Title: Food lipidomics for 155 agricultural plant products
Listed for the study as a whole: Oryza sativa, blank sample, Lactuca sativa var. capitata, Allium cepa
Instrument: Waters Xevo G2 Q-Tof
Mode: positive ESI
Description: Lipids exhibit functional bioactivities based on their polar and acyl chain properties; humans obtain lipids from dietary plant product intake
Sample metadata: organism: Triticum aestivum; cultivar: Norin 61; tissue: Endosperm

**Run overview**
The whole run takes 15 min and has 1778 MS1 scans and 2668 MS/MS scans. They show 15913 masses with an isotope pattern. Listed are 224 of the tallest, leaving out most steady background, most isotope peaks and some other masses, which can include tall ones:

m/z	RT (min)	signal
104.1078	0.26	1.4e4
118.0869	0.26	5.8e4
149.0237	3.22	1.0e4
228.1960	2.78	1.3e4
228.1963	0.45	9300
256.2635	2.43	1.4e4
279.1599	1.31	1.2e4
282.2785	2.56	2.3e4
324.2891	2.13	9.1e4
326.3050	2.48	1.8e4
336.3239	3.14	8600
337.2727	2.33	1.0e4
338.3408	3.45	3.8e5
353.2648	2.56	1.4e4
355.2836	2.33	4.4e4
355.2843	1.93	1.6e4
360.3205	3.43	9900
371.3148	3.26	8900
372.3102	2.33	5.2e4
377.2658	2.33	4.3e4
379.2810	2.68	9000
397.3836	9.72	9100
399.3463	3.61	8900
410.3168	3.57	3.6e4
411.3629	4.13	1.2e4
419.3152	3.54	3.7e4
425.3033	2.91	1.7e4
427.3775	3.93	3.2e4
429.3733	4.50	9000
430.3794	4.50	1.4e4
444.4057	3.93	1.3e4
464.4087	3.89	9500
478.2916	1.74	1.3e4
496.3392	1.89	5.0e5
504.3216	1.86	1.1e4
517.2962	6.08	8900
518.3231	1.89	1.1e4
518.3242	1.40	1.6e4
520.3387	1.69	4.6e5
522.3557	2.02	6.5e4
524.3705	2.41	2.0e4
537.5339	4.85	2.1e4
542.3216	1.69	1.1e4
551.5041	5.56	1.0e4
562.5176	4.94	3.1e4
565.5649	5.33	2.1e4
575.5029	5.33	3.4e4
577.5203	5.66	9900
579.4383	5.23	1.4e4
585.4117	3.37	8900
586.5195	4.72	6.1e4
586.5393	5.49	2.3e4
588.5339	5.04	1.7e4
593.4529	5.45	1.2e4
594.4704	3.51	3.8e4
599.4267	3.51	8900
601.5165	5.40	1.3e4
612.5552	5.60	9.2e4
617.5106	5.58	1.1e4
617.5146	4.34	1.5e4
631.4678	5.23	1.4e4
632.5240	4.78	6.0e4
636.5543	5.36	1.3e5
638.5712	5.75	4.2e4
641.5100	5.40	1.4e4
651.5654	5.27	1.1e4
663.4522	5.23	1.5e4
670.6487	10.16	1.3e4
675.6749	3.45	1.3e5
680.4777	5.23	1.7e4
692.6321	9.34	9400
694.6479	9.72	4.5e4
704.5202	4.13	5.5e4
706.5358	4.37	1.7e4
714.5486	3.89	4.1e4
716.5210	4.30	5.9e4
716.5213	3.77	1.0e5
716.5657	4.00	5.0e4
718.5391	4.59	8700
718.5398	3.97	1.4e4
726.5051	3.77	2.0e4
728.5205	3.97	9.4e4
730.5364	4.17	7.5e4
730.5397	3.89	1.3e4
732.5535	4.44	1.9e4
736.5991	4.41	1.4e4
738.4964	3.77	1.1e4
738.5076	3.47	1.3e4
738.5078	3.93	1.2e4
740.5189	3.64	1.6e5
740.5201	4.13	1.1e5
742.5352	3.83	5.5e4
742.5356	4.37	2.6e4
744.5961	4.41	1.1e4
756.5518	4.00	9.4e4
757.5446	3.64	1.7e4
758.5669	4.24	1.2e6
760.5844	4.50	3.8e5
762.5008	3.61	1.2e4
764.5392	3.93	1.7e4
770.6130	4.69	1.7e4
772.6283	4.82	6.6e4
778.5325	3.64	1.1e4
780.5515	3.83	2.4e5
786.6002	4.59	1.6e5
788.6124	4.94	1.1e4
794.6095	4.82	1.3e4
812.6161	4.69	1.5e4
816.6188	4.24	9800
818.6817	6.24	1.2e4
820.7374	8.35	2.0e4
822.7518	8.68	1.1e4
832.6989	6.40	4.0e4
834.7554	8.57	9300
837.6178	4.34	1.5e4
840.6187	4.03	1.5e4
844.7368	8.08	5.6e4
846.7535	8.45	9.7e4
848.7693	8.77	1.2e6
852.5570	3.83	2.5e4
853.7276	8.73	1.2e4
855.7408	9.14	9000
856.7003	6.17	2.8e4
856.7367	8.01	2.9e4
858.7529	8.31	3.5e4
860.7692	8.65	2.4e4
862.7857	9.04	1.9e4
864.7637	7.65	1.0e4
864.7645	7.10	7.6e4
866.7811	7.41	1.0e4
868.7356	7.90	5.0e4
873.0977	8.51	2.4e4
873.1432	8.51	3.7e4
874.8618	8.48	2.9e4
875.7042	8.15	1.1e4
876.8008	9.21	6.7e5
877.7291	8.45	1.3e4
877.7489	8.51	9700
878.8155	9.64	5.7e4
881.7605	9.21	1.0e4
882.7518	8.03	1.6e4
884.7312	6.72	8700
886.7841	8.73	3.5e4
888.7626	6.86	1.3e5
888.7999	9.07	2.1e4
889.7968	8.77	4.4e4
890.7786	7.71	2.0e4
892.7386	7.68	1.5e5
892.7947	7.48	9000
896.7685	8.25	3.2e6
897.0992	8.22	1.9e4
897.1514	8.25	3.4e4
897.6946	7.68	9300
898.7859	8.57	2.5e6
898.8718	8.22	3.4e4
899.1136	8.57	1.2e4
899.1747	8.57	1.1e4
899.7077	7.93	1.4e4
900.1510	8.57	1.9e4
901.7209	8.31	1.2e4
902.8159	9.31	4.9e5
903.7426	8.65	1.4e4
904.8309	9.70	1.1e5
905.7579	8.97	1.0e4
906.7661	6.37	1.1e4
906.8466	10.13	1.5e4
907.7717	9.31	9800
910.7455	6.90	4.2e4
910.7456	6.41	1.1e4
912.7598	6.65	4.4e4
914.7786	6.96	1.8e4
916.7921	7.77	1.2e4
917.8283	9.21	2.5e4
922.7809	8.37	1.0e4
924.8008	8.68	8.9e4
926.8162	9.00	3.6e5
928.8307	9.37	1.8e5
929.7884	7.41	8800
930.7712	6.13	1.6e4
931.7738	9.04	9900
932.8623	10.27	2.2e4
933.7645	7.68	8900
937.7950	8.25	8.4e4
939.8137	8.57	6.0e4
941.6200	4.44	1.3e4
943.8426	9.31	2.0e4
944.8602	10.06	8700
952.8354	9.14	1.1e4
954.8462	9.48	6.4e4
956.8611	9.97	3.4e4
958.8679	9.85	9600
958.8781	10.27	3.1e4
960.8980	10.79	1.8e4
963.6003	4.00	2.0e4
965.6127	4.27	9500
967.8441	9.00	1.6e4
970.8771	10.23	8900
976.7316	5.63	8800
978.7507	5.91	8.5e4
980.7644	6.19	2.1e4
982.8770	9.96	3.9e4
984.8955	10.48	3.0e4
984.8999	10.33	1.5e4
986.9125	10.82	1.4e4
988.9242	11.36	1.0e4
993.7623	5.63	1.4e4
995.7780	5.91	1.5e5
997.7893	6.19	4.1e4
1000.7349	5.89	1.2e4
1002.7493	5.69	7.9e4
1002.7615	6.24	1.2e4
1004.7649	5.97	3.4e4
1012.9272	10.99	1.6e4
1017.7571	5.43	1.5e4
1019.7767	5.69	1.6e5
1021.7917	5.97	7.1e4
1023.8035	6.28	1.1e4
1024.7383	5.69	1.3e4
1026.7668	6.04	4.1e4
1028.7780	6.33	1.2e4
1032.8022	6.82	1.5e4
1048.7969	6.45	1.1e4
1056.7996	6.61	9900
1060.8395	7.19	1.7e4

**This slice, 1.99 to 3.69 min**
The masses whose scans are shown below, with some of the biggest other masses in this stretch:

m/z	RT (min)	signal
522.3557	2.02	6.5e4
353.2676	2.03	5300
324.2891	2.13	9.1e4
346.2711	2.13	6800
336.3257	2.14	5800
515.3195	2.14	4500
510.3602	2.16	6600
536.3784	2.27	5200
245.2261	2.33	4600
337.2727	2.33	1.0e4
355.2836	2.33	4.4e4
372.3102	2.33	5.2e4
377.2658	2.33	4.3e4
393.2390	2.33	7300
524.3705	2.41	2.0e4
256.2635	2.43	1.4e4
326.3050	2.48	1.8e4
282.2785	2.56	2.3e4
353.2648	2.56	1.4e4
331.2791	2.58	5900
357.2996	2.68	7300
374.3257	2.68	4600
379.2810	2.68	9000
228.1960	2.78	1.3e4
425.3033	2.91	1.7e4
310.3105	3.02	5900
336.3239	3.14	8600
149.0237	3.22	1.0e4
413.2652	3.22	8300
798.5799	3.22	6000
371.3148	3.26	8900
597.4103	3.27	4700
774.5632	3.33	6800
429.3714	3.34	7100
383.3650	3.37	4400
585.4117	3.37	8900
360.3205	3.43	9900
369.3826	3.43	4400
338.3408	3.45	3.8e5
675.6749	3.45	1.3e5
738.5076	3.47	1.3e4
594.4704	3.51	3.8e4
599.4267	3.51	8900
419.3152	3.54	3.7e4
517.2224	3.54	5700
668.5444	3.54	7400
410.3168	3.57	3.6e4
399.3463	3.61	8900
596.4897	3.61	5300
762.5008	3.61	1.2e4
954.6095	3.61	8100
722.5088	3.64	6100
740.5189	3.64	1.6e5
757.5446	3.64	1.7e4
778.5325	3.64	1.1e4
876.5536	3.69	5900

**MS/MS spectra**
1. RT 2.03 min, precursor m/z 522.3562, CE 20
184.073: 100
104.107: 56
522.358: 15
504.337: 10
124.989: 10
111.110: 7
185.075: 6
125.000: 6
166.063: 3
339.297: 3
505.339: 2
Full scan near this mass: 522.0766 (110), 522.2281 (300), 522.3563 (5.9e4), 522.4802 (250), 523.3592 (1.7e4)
Level 3: LPC 18:1 | C26H52NO7P | [M+H]+.
Peaks: 522.358 precursor; 184.073 C5H15NO4P+; 125.000 C2H6O4P+; 104.107 C5H14NO+

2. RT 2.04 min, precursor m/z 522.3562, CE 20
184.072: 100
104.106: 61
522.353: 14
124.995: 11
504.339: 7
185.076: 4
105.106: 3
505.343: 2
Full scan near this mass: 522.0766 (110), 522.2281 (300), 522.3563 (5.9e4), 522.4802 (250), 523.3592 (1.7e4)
Lipid: LPC 18:1 (C26H52NO7P, [M+H]+). The chain is known only by its carbons and double bonds.
Peaks: 522.353 precursor; 104.106 C5H14NO+

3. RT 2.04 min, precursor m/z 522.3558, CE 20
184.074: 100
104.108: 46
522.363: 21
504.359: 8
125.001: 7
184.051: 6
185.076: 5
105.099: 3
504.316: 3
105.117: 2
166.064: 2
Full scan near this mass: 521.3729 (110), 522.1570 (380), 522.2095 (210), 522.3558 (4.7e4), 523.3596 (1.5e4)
LPC 18:1, C26H52NO7P, [M+H]+; lysophosphatidylcholine by its class-specific fragments.
Peaks: 184.074 C5H15NO4P+; 125.001 C2H6O4P+; 104.108 C5H14NO+

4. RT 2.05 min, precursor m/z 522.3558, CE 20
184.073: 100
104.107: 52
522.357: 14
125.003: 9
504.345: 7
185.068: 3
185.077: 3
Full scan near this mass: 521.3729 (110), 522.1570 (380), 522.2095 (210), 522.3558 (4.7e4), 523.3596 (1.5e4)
[M+H]+ of LPC 18:1, C26H52NO7P (rule-based lipid annotation). The chain is known only by its carbons and double bonds.
Peaks: 522.357 precursor; 504.345 C26H51NO6P+; 184.073 C5H15NO4P+; 104.107 C5H14NO+

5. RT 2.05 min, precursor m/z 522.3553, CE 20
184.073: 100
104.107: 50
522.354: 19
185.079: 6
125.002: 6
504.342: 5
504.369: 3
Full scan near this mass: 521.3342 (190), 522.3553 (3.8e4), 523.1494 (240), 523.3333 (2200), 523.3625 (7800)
Lipid: LPC 18:1 (C26H52NO7P, [M+H]+). Double-bond position and branching are not determined.
Peaks: 522.354 precursor; 504.342 C26H51NO6P+; 184.073 C5H15NO4P+; 104.107 C5H14NO+

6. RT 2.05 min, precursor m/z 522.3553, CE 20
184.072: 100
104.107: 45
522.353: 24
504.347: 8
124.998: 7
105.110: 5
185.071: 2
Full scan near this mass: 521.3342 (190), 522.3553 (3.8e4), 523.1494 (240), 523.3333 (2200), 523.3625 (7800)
Fragments are those of a lysophosphatidylcholine. Mass fits LPC 18:1, C26H52NO7P, as [M+H]+. The chain is known only by its carbons and double bonds.
Peaks: 522.353 precursor; 504.347 C26H51NO6P+; 184.072 C5H15NO4P+; 104.107 C5H14NO+

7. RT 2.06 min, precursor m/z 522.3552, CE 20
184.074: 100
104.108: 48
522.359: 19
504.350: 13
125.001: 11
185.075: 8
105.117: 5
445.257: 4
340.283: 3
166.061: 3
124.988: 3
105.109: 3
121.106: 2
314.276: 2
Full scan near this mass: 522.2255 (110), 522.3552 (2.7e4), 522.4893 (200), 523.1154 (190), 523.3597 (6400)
Lipid: LPC 18:1 (C26H52NO7P, [M+H]+). The chain is known only by its carbons and double bonds.
Peaks: 522.359 precursor; 184.074 C5H15NO4P+; 125.001 C2H6O4P+; 104.108 C5H14NO+

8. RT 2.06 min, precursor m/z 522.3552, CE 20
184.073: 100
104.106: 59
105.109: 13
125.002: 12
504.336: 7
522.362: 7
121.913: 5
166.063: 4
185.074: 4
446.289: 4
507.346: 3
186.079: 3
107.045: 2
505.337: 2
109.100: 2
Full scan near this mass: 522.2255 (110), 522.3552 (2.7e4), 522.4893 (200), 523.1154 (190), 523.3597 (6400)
[M+H]+ of LPC 18:1, C26H52NO7P (rule-based lipid annotation). The chain is known only by its carbons and double bonds.
Peaks: 522.362 precursor; 184.073 C5H15NO4P+; 166.063 C5H13NO3P+; 104.106 C5H14NO+

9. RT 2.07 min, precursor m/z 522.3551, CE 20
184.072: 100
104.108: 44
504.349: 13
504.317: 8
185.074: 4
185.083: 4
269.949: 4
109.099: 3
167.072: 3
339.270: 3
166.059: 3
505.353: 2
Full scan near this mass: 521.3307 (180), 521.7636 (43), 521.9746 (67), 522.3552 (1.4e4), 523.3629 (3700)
lysophosphatidylcholine; LPC 18:1; C26H52NO7P; [M+H]+. Double-bond position and branching are not determined.
Peaks: 184.072 C5H15NO4P+; 104.108 C5H14NO+

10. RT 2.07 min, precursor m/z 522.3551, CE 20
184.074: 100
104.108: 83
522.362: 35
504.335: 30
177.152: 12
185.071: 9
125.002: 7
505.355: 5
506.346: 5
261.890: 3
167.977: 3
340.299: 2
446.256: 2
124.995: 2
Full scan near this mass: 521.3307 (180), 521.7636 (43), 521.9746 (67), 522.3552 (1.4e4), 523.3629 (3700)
Level 3: LPC 18:1 | C26H52NO7P | [M+H]+. The chain is known only by its carbons and double bonds.
Peaks: 184.074 C5H15NO4P+; 177.152 C12H19N+•; 104.108 C5H14NO+

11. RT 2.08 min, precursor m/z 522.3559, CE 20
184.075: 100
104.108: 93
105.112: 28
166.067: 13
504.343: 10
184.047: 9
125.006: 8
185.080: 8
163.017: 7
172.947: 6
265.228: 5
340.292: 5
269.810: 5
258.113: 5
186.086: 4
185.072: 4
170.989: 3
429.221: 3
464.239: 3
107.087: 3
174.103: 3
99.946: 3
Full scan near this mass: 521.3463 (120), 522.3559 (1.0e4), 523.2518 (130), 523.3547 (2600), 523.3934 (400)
lysophosphatidylcholine; LPC 18:1; C26H52NO7P; [M+H]+.
Peaks: 504.343 C26H51NO6P+; 184.075 C12H10NO+

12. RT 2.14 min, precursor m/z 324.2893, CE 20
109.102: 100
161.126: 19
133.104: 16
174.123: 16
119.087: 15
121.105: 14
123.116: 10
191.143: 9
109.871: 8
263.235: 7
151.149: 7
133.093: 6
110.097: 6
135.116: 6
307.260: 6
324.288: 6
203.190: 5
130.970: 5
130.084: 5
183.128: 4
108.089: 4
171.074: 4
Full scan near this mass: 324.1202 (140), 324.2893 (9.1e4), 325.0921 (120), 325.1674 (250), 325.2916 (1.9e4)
The ion is C20H38NO2+.
Peaks: 324.288 precursor; 151.149 C11H19+; 135.116 C10H15+; 123.116 C9H15+; 110.097 C7H12N+; 109.102 C8H13+

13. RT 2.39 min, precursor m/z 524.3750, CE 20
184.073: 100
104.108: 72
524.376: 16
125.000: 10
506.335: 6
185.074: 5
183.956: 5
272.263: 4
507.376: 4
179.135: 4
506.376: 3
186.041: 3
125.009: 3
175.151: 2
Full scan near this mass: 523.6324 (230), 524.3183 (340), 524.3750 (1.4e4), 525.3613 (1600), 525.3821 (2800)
The ion is C26H55NO7P+. Likely class: Glycerophospholipids.
Peaks: 524.376 precursor; 184.073 C5H15NO4P+; 125.000 C2H6O4P+; 104.108 C5H14NO+

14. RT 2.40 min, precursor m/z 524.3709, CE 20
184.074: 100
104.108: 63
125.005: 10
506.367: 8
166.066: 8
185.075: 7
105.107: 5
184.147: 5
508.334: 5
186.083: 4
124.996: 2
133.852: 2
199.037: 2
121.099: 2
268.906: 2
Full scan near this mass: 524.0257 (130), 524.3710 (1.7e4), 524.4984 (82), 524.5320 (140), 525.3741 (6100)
Level 3: LPC 18:0 | C26H54NO7P | [M+H]+. The spectrum gives chain length, not branching or attachment site.
Peaks: 184.074 C5H15NO4P+; 166.066 C12H8N+; 104.108 C5H14NO+

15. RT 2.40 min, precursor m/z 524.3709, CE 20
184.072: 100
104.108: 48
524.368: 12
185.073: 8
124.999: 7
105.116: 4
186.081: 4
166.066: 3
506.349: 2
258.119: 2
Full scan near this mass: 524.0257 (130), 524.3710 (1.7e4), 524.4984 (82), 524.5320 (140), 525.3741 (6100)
LPC 18:0, C26H54NO7P, [M+H]+; lysophosphatidylcholine by its class-specific fragments.
Peaks: 524.368 precursor; 184.072 C5H15NO4P+; 124.999 C2H6O4P+; 104.108 C5H14NO+

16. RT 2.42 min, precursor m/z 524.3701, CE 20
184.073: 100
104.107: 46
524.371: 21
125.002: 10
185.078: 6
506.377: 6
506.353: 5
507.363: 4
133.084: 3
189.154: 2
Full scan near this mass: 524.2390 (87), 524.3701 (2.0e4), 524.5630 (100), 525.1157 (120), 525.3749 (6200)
[M+H]+ of LPC 18:0, C26H54NO7P (rule-based lipid annotation). Branching and the place of the chain on the backbone are not determined.
Peaks: 524.371 precursor; 184.073 C5H15NO4P+; 104.107 C5H14NO+

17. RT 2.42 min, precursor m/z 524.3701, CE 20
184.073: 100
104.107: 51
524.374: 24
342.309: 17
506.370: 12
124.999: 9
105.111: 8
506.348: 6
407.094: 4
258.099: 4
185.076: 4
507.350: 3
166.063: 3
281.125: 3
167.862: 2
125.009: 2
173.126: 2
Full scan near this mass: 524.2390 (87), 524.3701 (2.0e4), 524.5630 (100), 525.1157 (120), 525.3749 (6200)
Level 3: LPC 18:0 | C26H54NO7P | [M+H]+.
Peaks: 524.374 precursor; 184.073 C5H15NO4P+; 104.107 C5H14NO+

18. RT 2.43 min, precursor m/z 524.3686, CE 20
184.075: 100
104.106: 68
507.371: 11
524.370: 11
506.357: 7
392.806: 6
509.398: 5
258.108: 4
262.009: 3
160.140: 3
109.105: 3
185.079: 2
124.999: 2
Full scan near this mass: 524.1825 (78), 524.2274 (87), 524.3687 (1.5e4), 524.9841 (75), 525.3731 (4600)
LPC 18:0, C26H54NO7P, [M+H]+; lysophosphatidylcholine by its class-specific fragments. Branching and the place of the chain on the backbone are not determined.
Peaks: 524.370 precursor; 184.075 C12H10NO+; 104.106 C5H14NO+

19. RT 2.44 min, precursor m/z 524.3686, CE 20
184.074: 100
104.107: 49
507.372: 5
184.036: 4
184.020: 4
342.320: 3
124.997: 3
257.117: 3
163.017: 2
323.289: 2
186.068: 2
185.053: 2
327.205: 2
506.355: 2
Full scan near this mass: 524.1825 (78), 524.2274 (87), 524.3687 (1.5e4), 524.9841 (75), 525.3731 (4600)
lysophosphatidylcholine; LPC 18:0; C26H54NO7P; [M+H]+. Branching and the place of the chain on the backbone are not determined.
Peaks: 184.074 C5H15NO4P+; 184.036 C4H11NO5P+; 104.107 C5H14NO+

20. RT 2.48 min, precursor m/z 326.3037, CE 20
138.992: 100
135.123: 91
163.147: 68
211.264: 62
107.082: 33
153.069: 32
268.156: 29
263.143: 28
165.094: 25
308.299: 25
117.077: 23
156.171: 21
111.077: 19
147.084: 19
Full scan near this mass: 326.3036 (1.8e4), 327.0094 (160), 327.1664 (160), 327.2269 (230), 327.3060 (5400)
The ion is C20H40NO2+. A better scan would help confirm this. Some main peaks are unassigned, so the spectrum may be mixed.

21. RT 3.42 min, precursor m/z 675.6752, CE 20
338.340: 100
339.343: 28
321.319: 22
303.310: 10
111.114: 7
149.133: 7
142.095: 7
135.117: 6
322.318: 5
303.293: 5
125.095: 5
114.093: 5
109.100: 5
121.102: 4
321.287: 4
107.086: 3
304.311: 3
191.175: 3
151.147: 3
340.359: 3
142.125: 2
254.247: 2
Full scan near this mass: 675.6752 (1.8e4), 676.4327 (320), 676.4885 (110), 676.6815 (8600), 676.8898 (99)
The ion is C44H87N2O2+. Likely class: Fatty Acyls.
Peaks: 338.340 C22H44NO+; 149.133 C11H17+; 135.117 C10H15+; 125.095 C8H13O+; 121.102 C9H13+; 109.100 C8H13+

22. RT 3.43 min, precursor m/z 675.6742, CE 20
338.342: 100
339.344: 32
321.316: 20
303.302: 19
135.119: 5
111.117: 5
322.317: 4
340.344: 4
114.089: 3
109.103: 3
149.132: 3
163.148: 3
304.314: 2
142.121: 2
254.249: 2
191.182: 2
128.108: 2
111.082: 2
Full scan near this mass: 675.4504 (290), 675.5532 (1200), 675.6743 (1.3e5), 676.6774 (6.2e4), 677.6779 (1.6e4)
The ion is C44H87N2O2+. Likely class: Fatty Acyls.
Peaks: 338.342 C22H44NO+; 321.316 C22H41O+; 303.302 C17H39N2O2+; 111.117 C8H15+

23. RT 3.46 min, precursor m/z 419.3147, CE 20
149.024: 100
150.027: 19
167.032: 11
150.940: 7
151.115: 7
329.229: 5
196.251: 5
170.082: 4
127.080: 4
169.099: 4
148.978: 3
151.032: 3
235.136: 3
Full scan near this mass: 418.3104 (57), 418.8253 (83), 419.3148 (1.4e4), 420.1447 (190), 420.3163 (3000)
Tentative composition C26H43O4+. Likely class: Benzene and substituted derivatives.
Peaks: 149.024 C8H5O3+
Ranked candidates for C26H42O4 [M+H]+: Diisononyl phthalate, CC(C)CCCCCCOC(=O)c1ccccc1C(=O)OCCCCCCC(C)C: 9%; Dinonyl phthalate, CCCCCCCCCOC(=O)c1ccccc1C(=O)OCCCCCCCCC: 6%; Octyl decyl phthalate, CCCCCCCCCCOC(=O)c1ccccc1C(=O)OCCCCCCCC: 5%; none of these: 80%

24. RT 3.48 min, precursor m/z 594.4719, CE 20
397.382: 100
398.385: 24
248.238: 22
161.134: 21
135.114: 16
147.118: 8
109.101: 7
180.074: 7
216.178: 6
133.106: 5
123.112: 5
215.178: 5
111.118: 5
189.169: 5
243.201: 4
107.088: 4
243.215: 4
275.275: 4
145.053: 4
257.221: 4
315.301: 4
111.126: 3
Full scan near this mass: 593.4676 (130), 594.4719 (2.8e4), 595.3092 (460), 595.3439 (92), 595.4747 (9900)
The ion is C35H64NO6+. Likely class: Steroids and steroid derivatives.
Peaks: 397.382 C29H49+; 248.238 C17H30N+; 147.118 C11H15+; 109.101 C8H13+

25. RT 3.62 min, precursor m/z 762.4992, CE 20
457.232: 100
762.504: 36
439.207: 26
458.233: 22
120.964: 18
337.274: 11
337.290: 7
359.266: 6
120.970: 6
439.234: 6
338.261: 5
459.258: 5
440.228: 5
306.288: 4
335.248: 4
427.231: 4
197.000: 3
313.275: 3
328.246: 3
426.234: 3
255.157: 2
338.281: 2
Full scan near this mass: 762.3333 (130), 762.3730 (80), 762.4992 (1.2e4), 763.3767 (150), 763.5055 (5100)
Tentatively LNAPE 18:2/N-18:2, CCCCCC=CCC=CCCCCCCCC(=O)NCCOP(=O)(O)OCC(O)COC(=O)CCCCCCCC=CCC=CCCCCC or a related isomer (C41H74NO8P, [M+Na]+). Likely class: Glycerophospholipids. A better scan would help confirm this.
Peaks: 762.504 precursor; 439.207 C20H35NNaO6P+•; 337.290 C25H37+

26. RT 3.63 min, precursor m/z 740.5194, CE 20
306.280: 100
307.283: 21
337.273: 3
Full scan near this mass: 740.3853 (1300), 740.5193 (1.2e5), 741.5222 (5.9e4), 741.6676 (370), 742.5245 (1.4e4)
Comes out with scan 25, and the two masses fit one molecule, C41H74NO8P, as [M+Na]+ there and [M+H]+ here. [M+H]+ of C41H74NO8P; probably LNAPE 18:2/N-18:2, CCCCCC=CCC=CCCCCCCCC(=O)NCCOP(=O)(O)OCC(O)COC(=O)CCCCCCCC=CCC=CCCCCC or a near isomer. Likely class: Glycerophospholipids.
Peaks: 306.280 C20H36NO+

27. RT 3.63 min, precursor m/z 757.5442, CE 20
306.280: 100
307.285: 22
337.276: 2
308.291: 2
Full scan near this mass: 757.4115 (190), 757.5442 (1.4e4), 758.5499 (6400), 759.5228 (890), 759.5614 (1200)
Elutes with scan 26, and the two masses fit one molecule, C41H74NO8P, as [M+H]+ there and [M+NH4]+ here. Tentatively LNAPE 18:2/N-18:2, CCCCCC=CCC=CCCCCCCCC(=O)NCCOP(=O)(O)OCC(O)COC(=O)CCCCCCCC=CCC=CCCCCC or a related isomer (C41H74NO8P, [M+NH4]+).
Peaks: 306.280 C20H36NO+

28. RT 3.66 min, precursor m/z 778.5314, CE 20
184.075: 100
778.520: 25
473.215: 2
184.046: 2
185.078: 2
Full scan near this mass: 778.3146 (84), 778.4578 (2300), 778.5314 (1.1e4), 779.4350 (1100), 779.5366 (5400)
C44H77NO8P+; most likely C44H76NO8P as [M+H]+. No structure assigned. Likely class: Glycerophospholipids.
Peaks: 184.075 C12H10NO+

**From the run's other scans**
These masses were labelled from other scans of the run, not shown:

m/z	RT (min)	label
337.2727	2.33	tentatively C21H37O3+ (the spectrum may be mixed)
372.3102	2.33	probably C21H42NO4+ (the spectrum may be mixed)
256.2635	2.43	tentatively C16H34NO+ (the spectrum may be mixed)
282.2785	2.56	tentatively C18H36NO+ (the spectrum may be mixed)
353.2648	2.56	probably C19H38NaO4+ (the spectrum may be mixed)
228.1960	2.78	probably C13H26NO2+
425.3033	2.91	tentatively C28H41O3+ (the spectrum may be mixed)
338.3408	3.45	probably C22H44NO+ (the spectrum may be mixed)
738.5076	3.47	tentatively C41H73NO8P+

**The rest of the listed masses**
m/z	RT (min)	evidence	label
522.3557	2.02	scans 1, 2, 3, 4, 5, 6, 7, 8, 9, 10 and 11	LPC 18:1, C26H52NO7P [M+H]+
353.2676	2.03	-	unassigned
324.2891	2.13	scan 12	C20H38NO2+
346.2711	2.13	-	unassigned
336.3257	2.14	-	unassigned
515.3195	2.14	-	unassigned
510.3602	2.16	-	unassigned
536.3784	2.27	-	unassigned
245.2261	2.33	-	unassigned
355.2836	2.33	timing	probably [M+H]+ of the molecule that gives 372.3102 (C21H38O4)
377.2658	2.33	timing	probably [M+Na]+ of the molecule that gives 372.3102 (C21H38O4)
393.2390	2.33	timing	probably [M+K]+ of the molecule that gives 372.3102 (C21H38O4)
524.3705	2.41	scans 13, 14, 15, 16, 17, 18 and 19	LPC 18:0, C26H54NO7P [M+H]+
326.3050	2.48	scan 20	probably C20H40NO2+ (the spectrum may be mixed)
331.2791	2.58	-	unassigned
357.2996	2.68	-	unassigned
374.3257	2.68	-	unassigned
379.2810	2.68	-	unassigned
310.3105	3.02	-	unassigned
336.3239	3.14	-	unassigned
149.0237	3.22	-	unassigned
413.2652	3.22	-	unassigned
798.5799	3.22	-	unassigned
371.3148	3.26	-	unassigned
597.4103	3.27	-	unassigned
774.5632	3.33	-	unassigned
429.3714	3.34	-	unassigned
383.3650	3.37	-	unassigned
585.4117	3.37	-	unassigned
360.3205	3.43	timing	probably [M+Na]+ of the molecule that gives 338.3408 (C22H43NO)
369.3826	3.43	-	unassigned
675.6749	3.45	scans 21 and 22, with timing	probably [2M+H]+ of the molecule that gives 338.3408 (C22H43NO)
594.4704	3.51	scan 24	C35H64NO6+
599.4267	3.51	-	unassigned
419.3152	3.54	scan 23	tentatively C26H43O4+
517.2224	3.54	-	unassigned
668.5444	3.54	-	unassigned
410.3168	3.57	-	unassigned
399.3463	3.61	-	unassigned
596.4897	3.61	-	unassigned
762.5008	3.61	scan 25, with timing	probably [M+Na]+ of the molecule that gives 740.5189 (likely LNAPE 18:2/N-18:2 or an isomer)
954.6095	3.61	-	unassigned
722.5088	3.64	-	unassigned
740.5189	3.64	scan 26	likely LNAPE 18:2/N-18:2 or an isomer, C41H74NO8P [M+H]+
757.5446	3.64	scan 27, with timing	probably [M+NH4]+ of the molecule that gives 740.5189 (likely LNAPE 18:2/N-18:2 or an isomer)
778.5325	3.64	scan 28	probably C44H76NO8P [M+H]+
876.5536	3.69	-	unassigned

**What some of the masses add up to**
- At 2.33 min, 4 masses probably come from one molecule, C21H38O4: 372.3102 [M+NH4]+, 355.2836 [M+H]+, 377.2658 [M+Na]+ and 393.2390 [M+K]+.
- At 3.45 min, 3 masses probably come from one molecule, C22H43NO: 338.3408 [M+H]+, 360.3205 [M+Na]+ and 675.6749 [2M+H]+.
- At 3.64 min, 3 masses probably come from one molecule, likely LNAPE 18:2/N-18:2 or an isomer (C41H74NO8P): 740.5189 [M+H]+, 762.5008 [M+Na]+ and 757.5446 [M+NH4]+.